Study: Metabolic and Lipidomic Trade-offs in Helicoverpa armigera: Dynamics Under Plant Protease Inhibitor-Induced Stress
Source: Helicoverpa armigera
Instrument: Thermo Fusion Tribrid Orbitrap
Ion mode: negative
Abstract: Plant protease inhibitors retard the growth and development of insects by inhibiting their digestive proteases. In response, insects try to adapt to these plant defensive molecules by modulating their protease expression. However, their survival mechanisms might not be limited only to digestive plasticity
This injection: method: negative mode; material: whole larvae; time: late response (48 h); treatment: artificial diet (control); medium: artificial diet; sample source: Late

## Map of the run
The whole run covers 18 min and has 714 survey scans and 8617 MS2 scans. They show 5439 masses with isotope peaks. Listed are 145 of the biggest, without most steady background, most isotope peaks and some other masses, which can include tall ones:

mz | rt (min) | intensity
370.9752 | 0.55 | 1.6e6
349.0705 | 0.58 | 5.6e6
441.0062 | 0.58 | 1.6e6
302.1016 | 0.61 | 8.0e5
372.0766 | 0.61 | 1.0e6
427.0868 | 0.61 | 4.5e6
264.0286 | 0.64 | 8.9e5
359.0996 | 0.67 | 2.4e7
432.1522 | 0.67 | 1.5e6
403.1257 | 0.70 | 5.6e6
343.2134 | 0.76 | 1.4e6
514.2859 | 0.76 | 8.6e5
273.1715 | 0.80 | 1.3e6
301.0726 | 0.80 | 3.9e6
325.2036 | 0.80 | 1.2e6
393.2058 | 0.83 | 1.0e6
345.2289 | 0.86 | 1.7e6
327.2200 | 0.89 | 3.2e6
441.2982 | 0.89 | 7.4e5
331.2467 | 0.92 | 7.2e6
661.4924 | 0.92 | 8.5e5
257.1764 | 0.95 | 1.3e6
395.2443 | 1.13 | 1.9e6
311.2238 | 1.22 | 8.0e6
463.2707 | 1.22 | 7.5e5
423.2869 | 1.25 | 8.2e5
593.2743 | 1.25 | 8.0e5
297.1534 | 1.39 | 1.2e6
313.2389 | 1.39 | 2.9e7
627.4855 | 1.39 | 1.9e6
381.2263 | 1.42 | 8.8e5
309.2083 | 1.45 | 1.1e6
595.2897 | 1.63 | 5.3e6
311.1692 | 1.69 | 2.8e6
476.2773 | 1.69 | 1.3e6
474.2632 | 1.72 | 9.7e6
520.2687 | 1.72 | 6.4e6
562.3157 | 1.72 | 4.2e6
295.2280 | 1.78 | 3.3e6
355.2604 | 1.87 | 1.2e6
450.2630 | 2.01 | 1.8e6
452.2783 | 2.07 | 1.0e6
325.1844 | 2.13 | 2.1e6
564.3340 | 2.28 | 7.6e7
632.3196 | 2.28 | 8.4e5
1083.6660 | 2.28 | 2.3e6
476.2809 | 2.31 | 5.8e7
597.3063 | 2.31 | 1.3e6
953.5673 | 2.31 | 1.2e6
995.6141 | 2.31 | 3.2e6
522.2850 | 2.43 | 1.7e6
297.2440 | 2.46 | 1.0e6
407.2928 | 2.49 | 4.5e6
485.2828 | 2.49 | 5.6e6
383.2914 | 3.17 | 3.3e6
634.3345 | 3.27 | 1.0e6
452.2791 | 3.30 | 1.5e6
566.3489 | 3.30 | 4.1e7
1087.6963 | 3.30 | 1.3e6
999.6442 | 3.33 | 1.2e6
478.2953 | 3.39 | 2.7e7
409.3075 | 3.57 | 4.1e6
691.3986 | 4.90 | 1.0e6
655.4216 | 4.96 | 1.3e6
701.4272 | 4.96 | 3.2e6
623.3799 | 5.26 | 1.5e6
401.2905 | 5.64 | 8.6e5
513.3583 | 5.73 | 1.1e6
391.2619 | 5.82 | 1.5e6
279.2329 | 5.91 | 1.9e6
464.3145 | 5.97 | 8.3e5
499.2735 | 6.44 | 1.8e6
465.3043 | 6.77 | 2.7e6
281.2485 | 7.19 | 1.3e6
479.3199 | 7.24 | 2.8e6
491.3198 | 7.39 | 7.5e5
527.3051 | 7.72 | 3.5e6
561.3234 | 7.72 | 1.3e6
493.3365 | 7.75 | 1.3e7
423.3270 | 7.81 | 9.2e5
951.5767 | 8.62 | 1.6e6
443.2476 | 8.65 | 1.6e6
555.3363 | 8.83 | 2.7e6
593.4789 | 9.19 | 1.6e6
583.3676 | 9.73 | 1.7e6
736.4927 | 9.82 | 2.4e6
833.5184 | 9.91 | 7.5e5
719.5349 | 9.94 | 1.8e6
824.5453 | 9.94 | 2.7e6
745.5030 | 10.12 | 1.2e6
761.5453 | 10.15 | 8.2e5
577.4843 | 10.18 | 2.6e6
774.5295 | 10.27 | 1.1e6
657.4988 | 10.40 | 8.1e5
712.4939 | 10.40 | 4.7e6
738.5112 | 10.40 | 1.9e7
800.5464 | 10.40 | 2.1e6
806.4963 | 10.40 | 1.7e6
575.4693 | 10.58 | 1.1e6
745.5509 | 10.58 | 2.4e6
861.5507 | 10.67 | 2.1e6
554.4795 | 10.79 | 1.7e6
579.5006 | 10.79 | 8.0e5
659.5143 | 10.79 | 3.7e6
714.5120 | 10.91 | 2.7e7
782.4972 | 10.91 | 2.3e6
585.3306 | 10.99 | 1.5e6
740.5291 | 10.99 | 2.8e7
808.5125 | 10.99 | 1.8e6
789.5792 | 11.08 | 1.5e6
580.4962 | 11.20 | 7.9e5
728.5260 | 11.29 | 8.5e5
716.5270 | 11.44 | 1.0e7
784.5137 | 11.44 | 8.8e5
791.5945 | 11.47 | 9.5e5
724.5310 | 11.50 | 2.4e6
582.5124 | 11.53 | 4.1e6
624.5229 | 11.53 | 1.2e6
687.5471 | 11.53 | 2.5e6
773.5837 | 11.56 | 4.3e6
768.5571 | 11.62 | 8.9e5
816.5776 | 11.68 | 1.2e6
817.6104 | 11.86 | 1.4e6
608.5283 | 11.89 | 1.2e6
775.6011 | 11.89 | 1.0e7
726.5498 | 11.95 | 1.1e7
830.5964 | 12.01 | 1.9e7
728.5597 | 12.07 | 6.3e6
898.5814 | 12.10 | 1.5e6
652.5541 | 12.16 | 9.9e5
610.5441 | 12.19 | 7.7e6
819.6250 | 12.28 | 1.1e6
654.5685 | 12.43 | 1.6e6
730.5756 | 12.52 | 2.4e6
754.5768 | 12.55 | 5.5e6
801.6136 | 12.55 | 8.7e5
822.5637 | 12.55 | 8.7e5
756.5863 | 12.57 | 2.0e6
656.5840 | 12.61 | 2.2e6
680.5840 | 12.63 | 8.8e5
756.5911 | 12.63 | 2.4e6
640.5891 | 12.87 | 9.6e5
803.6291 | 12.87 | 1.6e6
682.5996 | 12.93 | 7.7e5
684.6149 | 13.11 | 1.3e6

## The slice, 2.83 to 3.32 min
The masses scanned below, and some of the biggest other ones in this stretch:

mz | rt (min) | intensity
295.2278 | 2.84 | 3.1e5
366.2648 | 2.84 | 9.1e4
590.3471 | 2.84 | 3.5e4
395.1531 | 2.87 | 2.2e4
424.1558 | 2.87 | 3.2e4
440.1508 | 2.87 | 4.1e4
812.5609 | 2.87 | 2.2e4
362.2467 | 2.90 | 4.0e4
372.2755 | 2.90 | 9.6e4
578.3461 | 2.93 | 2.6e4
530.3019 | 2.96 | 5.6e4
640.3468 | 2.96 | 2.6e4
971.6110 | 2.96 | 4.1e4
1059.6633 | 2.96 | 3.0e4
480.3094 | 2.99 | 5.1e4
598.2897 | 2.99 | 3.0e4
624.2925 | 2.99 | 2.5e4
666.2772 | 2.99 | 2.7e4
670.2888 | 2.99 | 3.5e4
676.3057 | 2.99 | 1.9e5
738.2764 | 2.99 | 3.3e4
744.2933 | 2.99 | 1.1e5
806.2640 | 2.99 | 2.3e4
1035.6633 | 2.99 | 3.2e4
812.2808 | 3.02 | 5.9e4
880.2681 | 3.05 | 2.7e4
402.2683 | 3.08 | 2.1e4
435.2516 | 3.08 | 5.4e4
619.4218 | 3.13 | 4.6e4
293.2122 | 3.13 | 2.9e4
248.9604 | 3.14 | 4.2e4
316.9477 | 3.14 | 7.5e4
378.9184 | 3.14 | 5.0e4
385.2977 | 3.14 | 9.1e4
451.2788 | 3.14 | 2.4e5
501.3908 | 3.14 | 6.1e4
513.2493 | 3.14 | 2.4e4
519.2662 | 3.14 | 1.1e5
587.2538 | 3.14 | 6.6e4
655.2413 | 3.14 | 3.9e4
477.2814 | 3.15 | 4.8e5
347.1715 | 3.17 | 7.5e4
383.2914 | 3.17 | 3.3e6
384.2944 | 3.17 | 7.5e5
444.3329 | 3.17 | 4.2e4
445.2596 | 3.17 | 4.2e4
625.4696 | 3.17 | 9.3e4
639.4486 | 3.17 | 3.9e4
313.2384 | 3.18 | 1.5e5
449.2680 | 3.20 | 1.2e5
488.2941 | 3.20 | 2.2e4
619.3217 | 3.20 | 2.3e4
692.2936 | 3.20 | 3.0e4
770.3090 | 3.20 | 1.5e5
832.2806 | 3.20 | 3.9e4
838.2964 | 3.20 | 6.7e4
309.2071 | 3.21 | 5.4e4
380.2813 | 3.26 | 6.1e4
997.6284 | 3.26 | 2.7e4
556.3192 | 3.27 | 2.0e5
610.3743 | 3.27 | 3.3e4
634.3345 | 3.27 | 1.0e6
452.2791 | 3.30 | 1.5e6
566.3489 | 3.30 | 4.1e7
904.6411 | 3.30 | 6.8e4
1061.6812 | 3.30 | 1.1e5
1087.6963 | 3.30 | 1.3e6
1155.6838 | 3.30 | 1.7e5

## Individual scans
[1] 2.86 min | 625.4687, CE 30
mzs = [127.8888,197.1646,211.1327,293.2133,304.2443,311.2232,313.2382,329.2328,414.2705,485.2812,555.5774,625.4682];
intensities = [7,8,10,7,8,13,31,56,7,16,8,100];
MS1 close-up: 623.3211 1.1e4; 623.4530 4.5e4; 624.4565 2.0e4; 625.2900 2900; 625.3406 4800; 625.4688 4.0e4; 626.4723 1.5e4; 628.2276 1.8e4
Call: Tentative composition C36H65O8-. Estimated probability 0.51.
Assigned peaks: 625.4682 = precursor; 329.2328 = C18H33O5-; 313.2382 = C18H33O4-; 311.2232 = C18H31O4-; 293.2133 = C18H29O3-; 211.1327 = C12H19O3-

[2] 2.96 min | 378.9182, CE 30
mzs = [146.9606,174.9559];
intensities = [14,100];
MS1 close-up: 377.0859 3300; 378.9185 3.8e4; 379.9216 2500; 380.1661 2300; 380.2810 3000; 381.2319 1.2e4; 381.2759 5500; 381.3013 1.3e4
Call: Reads as inorganic or metal-containing ion. Estimated probability 0.65.

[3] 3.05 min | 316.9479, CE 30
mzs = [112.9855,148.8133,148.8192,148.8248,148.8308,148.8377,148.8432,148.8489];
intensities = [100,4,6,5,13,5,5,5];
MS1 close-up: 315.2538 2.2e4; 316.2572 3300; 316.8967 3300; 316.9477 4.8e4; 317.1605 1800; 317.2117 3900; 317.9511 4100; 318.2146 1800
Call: Reads as inorganic or metal-containing ion. Estimated probability 0.80.

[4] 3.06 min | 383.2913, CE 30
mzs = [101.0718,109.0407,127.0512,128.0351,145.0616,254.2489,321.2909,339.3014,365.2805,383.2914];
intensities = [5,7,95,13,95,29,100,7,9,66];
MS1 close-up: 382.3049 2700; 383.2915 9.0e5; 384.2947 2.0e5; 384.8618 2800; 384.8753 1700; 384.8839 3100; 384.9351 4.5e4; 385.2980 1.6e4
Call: Composition C21H39N2O4-; not identified further. Estimated probability 1.00.
Assigned peaks: 383.2914 = precursor; 365.2805 = C21H37N2O3-; 339.3014 = C20H39N2O2-; 321.2909 = C20H37N2O-; 254.2489 = C16H32NO-; 145.0616 = C5H9N2O3-; 128.0351 = C5H6NO3-; 127.0512 = C5H7N2O2-; 109.0407 = C5H5N2O-; 101.0718 = C4H9N2O-

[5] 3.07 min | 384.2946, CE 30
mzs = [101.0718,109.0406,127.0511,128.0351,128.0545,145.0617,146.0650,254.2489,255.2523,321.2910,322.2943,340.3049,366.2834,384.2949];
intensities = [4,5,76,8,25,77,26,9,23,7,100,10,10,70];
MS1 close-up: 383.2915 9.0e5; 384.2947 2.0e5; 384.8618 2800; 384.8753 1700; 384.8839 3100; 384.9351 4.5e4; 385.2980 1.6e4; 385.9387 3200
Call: Composition C21H39N2O4-; not identified further. The selected precursor is its M+1 isotope peak.

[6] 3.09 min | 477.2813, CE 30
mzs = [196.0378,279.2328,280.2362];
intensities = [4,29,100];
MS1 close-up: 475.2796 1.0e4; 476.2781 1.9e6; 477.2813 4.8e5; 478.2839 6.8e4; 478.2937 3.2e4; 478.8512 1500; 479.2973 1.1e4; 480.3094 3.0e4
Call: Composition C23H43NO7P-; not identified further. The selected precursor is its M+1 isotope peak.

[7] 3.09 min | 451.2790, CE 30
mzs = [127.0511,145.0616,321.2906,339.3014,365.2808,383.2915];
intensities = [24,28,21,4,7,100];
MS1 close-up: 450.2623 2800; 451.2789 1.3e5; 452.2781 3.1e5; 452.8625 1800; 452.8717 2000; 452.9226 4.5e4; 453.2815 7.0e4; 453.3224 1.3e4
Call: Formula: undetermined. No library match.

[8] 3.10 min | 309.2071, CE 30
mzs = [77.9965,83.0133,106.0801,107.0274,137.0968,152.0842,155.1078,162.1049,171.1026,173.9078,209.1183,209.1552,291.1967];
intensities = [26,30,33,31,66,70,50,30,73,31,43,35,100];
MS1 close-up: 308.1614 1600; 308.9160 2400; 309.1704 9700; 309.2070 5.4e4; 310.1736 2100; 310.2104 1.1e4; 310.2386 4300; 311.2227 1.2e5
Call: Composition C18H29O4-; not identified further. Estimated probability 1.00.
Assigned peaks: 291.1967 = C18H27O3-; 209.1552 = C13H21O2-; 209.1183 = C12H17O3-; 171.1026 = C9H15O3-; 162.1049 = C11H14O-•; 155.1078 = C9H15O2-; 152.0842 = C9H12O2-•; 137.0968 = C9H13O-; 83.0133 = C4H3O2-

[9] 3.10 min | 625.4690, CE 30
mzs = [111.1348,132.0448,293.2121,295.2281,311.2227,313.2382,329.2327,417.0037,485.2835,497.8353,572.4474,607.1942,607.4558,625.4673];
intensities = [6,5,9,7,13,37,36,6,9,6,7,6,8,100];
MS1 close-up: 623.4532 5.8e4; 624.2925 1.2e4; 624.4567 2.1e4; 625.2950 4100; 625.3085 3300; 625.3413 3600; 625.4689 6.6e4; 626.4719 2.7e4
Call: Tentative composition C36H65O8-. Estimated probability 0.80.
Ranked candidates for C36H66O8 [M-H]-: 9,10,12-tri(hexanoyloxy)octadecanoic acid, CCCCCCC(CC(OC(=O)CCCCC)C(CCCCCCCC(=O)O)OC(=O)CCCCC)OC(=O)CCCCC 16%; CCCCCCCCCCCCCCCC(=O)OC(=O)C(O)(C(=O)CCCCCCCCCCCCCCC)C(O)C(=O)O 3%; something else 81%
Assigned peaks: 625.4673 = precursor; 607.4558 = C36H63O7-; 572.4474 = C36H60O5-•; 329.2327 = C18H33O5-; 313.2382 = C18H33O4-; 311.2227 = C18H31O4-; 295.2281 = C18H31O3-; 293.2121 = C18H29O3-

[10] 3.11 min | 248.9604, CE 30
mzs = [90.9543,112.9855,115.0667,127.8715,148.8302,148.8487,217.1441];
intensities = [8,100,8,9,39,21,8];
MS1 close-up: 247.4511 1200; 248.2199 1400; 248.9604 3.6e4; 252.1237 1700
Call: Reads as inorganic or metal-containing ion. Estimated probability 0.80.

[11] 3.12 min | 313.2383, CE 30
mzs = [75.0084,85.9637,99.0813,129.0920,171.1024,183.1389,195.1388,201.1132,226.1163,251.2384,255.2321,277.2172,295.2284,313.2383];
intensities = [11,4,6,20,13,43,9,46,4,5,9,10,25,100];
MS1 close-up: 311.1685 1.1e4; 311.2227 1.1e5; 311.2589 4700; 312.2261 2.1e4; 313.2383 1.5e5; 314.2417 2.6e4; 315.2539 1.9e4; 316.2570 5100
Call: Composition C18H33O4-; not identified further. Estimated probability 1.00.
Assigned peaks: 313.2383 = precursor; 295.2284 = C18H31O3-; 277.2172 = C18H29O2-; 255.2321 = C16H31O2-; 251.2384 = C17H31O-; 201.1132 = C10H17O4-; 195.1388 = C12H19O2-; 183.1389 = C11H19O2-; 171.1024 = C9H15O3-; 129.0920 = C7H13O2-; 99.0813 = C6H11O-; 75.0084 = C2H3O3-

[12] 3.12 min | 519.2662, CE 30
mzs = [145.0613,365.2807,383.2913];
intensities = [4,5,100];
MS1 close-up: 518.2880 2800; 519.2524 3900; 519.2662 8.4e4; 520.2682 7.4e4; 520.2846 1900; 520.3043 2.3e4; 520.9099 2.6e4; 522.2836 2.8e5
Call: Formula: undetermined. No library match.

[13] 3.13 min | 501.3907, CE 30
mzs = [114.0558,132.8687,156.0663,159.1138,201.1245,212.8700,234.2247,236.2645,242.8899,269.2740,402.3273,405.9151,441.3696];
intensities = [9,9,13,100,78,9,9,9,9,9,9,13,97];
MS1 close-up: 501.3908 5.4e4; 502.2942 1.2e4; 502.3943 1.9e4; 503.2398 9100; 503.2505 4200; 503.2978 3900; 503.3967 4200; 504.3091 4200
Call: Losses from the precursor: C2H4O2 to 441.3696. Ranked ion formulas (unconfirmed): C27H53N2O6- 0.49. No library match.

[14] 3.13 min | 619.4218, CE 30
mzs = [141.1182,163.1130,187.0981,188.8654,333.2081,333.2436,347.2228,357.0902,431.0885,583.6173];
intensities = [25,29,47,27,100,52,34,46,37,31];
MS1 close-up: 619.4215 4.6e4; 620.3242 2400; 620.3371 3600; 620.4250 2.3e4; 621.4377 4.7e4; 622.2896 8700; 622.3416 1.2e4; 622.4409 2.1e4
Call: Composition C36H59O8-; not identified further. Estimated probability 0.97.
Ranked candidates for C35H58O6 [M+HCOO]-: Stigmasterol glucoside, CCC(C=CC(C)C1CCC2C3CC=C4CC(OC5OC(CO)C(O)C(O)C5O)CCC4(C)C3CCC12C)C(C)C 16%; something else 84%
Assigned peaks: 347.2228 = C21H31O4-; 333.2436 = C21H33O3-; 333.2081 = C20H29O4-; 187.0981 = C9H15O4-; 163.1130 = C11H15O-

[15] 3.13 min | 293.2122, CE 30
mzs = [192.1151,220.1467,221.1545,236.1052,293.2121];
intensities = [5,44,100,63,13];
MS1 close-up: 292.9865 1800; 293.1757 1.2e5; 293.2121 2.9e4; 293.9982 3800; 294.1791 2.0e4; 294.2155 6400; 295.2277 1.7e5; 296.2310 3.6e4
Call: Likely formula C18H30O3 ([M-H]-, ion C18H29O3-). Estimated probability 0.98.
Assigned peaks: 293.2121 = precursor; 221.1545 = C14H21O2-; 220.1467 = C14H20O2-•

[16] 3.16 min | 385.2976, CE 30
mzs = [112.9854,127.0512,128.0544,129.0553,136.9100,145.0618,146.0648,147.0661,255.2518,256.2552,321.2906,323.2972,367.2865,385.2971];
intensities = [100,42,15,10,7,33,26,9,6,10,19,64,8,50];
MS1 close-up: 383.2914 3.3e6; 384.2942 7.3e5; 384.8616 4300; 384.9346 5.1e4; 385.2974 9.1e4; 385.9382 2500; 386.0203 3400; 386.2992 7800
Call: Losses from the precursor: C5H7NO3 to 256.2552. Formula: undetermined. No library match.

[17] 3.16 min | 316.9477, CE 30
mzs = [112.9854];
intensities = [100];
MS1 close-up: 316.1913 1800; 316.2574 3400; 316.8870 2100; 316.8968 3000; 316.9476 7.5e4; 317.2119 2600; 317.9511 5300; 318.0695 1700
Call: Reads as inorganic or metal-containing ion. Estimated probability 0.65.

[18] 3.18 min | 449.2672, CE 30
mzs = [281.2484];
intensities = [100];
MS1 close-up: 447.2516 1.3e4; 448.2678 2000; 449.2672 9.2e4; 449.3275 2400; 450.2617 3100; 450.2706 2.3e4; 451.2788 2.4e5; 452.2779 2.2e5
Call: Tentative composition C22H42O7P-. Estimated probability 0.63.
Ranked candidates for C22H43O7P [M-H]-: CCCCCCCCC=CCCCCCCCC(=O)OC(CO)COP(=O)(O)OC 46%; CCCCCCCCC=CCCCCCCCC(=O)OCC(O)COP(=O)(O)OC 4%; something else 50%
Assigned peaks: 281.2484 = C18H33O2-

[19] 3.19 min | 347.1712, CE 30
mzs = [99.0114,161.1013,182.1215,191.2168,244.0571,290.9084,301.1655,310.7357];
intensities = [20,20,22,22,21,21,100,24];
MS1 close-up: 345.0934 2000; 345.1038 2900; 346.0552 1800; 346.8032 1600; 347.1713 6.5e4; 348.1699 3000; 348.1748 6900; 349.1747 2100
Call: Tentative composition C16H27O8-. Much of the strong signal is not assigned to this ion.

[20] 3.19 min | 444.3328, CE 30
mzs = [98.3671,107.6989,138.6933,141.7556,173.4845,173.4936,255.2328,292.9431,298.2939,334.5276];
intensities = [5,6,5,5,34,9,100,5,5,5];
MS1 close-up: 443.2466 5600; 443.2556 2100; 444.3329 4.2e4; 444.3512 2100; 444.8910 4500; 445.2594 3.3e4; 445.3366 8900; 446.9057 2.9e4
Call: Composition C24H46NO6-; not identified further. Estimated probability 0.92.
Assigned peaks: 255.2328 = C16H31O2-

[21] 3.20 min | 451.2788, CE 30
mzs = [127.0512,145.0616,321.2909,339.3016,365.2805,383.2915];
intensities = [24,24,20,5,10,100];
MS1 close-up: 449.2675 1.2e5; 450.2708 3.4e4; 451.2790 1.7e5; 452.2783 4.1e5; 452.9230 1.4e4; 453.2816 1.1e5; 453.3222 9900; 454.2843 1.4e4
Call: Formula: undetermined. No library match.

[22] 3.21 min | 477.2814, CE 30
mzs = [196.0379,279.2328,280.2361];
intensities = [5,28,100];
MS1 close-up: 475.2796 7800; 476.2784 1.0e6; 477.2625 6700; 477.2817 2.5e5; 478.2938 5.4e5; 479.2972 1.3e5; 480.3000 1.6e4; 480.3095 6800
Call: Composition C23H43NO7P-; not identified further. The selected precursor is its M+1 isotope peak.

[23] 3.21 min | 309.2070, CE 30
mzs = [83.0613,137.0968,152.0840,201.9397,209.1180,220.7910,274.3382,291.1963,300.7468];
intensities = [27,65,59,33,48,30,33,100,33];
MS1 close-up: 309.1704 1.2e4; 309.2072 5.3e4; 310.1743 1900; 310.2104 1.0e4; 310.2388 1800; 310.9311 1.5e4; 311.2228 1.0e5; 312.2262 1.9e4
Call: Composition C18H29O4-; not identified further. Estimated probability 0.93.
Assigned peaks: 291.1963 = C18H27O3-; 209.1180 = C12H17O3-; 152.0840 = C9H12O2-•; 137.0968 = C9H13O-

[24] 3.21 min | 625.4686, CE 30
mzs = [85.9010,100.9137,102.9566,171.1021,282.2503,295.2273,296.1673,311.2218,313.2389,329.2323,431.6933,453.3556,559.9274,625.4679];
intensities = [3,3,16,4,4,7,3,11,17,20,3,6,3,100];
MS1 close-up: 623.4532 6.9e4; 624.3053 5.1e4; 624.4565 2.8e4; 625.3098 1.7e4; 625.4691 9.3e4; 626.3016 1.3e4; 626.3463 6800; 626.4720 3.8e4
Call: Tentative composition C36H65O8-. Estimated probability 0.78.
Assigned peaks: 625.4679 = precursor; 453.3556 = C27H49O5-; 329.2323 = C18H33O5-; 313.2389 = C18H33O4-; 311.2218 = C18H31O4-; 295.2273 = C18H31O3-; 171.1021 = C9H15O3-

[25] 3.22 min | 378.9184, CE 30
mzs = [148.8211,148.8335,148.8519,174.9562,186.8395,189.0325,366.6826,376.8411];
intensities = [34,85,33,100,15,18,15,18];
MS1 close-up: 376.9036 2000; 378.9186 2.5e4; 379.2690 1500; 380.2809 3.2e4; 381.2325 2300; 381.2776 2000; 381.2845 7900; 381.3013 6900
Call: Reads as inorganic or metal-containing ion. Estimated probability 0.65.

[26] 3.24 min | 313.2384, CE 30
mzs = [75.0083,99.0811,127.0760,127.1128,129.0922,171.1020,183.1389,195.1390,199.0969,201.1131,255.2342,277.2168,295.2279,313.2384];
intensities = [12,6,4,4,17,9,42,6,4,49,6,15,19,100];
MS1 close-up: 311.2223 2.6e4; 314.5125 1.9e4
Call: Composition C18H33O4-; not identified further. Estimated probability 1.00.
Assigned peaks: 313.2384 = precursor; 295.2279 = C18H31O3-; 277.2168 = C18H29O2-; 255.2342 = C16H31O2-; 201.1131 = C10H17O4-; 199.0969 = C10H15O4-; 195.1390 = C12H19O2-; 183.1389 = C11H19O2-; 171.1020 = C9H15O3-; 129.0922 = C7H13O2-; 127.1128 = C8H15O-; 127.0760 = C7H11O2-; 99.0811 = C6H11O-; 75.0083 = C2H3O3-

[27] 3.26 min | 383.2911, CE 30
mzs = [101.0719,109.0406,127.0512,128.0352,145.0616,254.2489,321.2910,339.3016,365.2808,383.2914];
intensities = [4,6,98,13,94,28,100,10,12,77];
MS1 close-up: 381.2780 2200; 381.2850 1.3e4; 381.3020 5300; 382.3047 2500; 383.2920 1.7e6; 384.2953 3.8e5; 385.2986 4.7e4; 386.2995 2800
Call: Composition C21H39N2O4-; not identified further. Estimated probability 1.00. Likely class: Carboxylic acids and derivatives.
Assigned peaks: 383.2914 = precursor; 365.2808 = C21H37N2O3-; 339.3016 = C20H39N2O2-; 321.2910 = C20H37N2O-; 254.2489 = C16H32NO-; 145.0616 = C5H9N2O3-; 128.0352 = C5H6NO3-; 127.0512 = C5H7N2O2-; 109.0406 = C5H5N2O-; 101.0719 = C4H9N2O-

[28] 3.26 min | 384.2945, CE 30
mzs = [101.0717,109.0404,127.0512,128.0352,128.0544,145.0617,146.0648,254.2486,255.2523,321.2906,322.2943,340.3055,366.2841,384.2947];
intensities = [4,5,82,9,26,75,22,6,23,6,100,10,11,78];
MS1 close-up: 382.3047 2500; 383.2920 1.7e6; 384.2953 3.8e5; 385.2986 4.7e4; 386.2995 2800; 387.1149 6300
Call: Composition C21H39N2O4-; not identified further. The selected precursor is its M+1 isotope peak.

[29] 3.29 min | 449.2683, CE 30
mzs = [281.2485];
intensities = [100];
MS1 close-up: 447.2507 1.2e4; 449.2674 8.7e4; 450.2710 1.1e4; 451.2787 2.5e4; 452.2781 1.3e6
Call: Likely formula C22H43O7P ([M-H]-, ion C22H42O7P-). Estimated probability 0.99.
Ranked candidates for C22H43O7P [M-H]-: CCCCCCCCC=CCCCCCCCC(=O)OCC(O)COP(=O)(O)OC 47%; CCCCCCCCC=CCCCCCCCC(=O)OC(CO)COP(=O)(O)OC 17%; (2-methoxy-3-phosphonooxypropyl) (Z)-octadec-9-enoate, CCCCCCCCC=CCCCCCCCC(=O)OCC(COP(=O)(O)O)OC 4%; something else 32%
Assigned peaks: 281.2485 = C18H33O2-

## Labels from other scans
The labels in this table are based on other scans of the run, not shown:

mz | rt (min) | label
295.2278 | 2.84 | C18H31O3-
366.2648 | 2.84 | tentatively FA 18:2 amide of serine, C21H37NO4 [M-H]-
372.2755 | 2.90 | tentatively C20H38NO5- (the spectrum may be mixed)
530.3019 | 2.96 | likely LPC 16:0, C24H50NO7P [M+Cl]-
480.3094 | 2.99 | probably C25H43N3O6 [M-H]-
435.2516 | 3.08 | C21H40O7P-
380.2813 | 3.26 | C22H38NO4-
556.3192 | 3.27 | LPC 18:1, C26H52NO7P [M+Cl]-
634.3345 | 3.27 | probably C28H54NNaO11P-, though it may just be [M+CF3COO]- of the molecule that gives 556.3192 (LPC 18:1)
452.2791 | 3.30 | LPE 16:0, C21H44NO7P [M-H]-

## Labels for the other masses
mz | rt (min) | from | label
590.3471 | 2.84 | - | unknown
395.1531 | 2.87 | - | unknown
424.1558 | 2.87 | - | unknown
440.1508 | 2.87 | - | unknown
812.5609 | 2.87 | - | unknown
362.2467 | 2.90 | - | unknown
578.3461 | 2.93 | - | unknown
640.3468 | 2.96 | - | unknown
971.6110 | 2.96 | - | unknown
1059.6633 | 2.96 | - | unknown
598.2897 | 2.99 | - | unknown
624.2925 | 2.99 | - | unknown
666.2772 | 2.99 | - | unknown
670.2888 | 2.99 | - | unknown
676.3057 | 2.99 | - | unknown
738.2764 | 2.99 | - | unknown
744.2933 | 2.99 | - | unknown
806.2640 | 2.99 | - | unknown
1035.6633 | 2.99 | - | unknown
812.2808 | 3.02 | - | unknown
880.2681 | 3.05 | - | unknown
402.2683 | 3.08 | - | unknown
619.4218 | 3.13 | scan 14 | C36H59O8-
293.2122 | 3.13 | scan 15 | probably C18H30O3 [M-H]-
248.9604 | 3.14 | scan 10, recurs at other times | probably an inorganic or metal-containing ion (perhaps background, or a peak's tail)
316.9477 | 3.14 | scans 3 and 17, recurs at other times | probably an inorganic or metal-containing ion (perhaps background, or a peak's tail)
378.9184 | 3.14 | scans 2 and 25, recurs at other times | probably an inorganic or metal-containing ion (perhaps background, or a peak's tail)
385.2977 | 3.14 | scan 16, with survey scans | probably an isotope peak of 383.2914
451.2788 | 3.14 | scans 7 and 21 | unknown
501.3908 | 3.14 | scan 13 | unknown
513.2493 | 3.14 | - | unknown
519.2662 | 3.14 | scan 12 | unknown
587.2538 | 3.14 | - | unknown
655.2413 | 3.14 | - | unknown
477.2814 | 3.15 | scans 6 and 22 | perhaps an isotope peak of C23H43NO7P-
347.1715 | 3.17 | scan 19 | tentatively C16H27O8- (the spectrum may be mixed)
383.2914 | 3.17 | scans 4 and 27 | C21H39N2O4-
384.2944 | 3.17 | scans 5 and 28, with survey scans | probably an isotope peak of 383.2914
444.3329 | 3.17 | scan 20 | C24H46NO6-
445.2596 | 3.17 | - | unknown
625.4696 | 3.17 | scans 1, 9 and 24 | tentatively C36H65O8-
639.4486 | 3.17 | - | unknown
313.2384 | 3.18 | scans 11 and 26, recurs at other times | C18H33O4- (perhaps background, or a peak's tail)
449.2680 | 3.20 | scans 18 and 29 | probably C22H43O7P [M-H]-
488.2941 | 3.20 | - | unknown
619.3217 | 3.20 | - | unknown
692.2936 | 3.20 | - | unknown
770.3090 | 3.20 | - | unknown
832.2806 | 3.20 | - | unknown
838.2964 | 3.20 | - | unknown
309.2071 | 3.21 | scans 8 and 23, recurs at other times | C18H29O4- (perhaps background, or a peak's tail)
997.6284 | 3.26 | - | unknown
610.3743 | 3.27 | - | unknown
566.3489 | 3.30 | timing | probably [M+HCOO]- of the molecule that gives 556.3192 (LPC 18:1)
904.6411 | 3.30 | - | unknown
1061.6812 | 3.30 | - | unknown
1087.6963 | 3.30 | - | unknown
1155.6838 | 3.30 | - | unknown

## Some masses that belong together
- At 3.27 min, 2 masses probably come from one molecule, LPC 18:1 (C26H52NO7P): 556.3192 [M+Cl]- and 566.3489 [M+HCOO]-.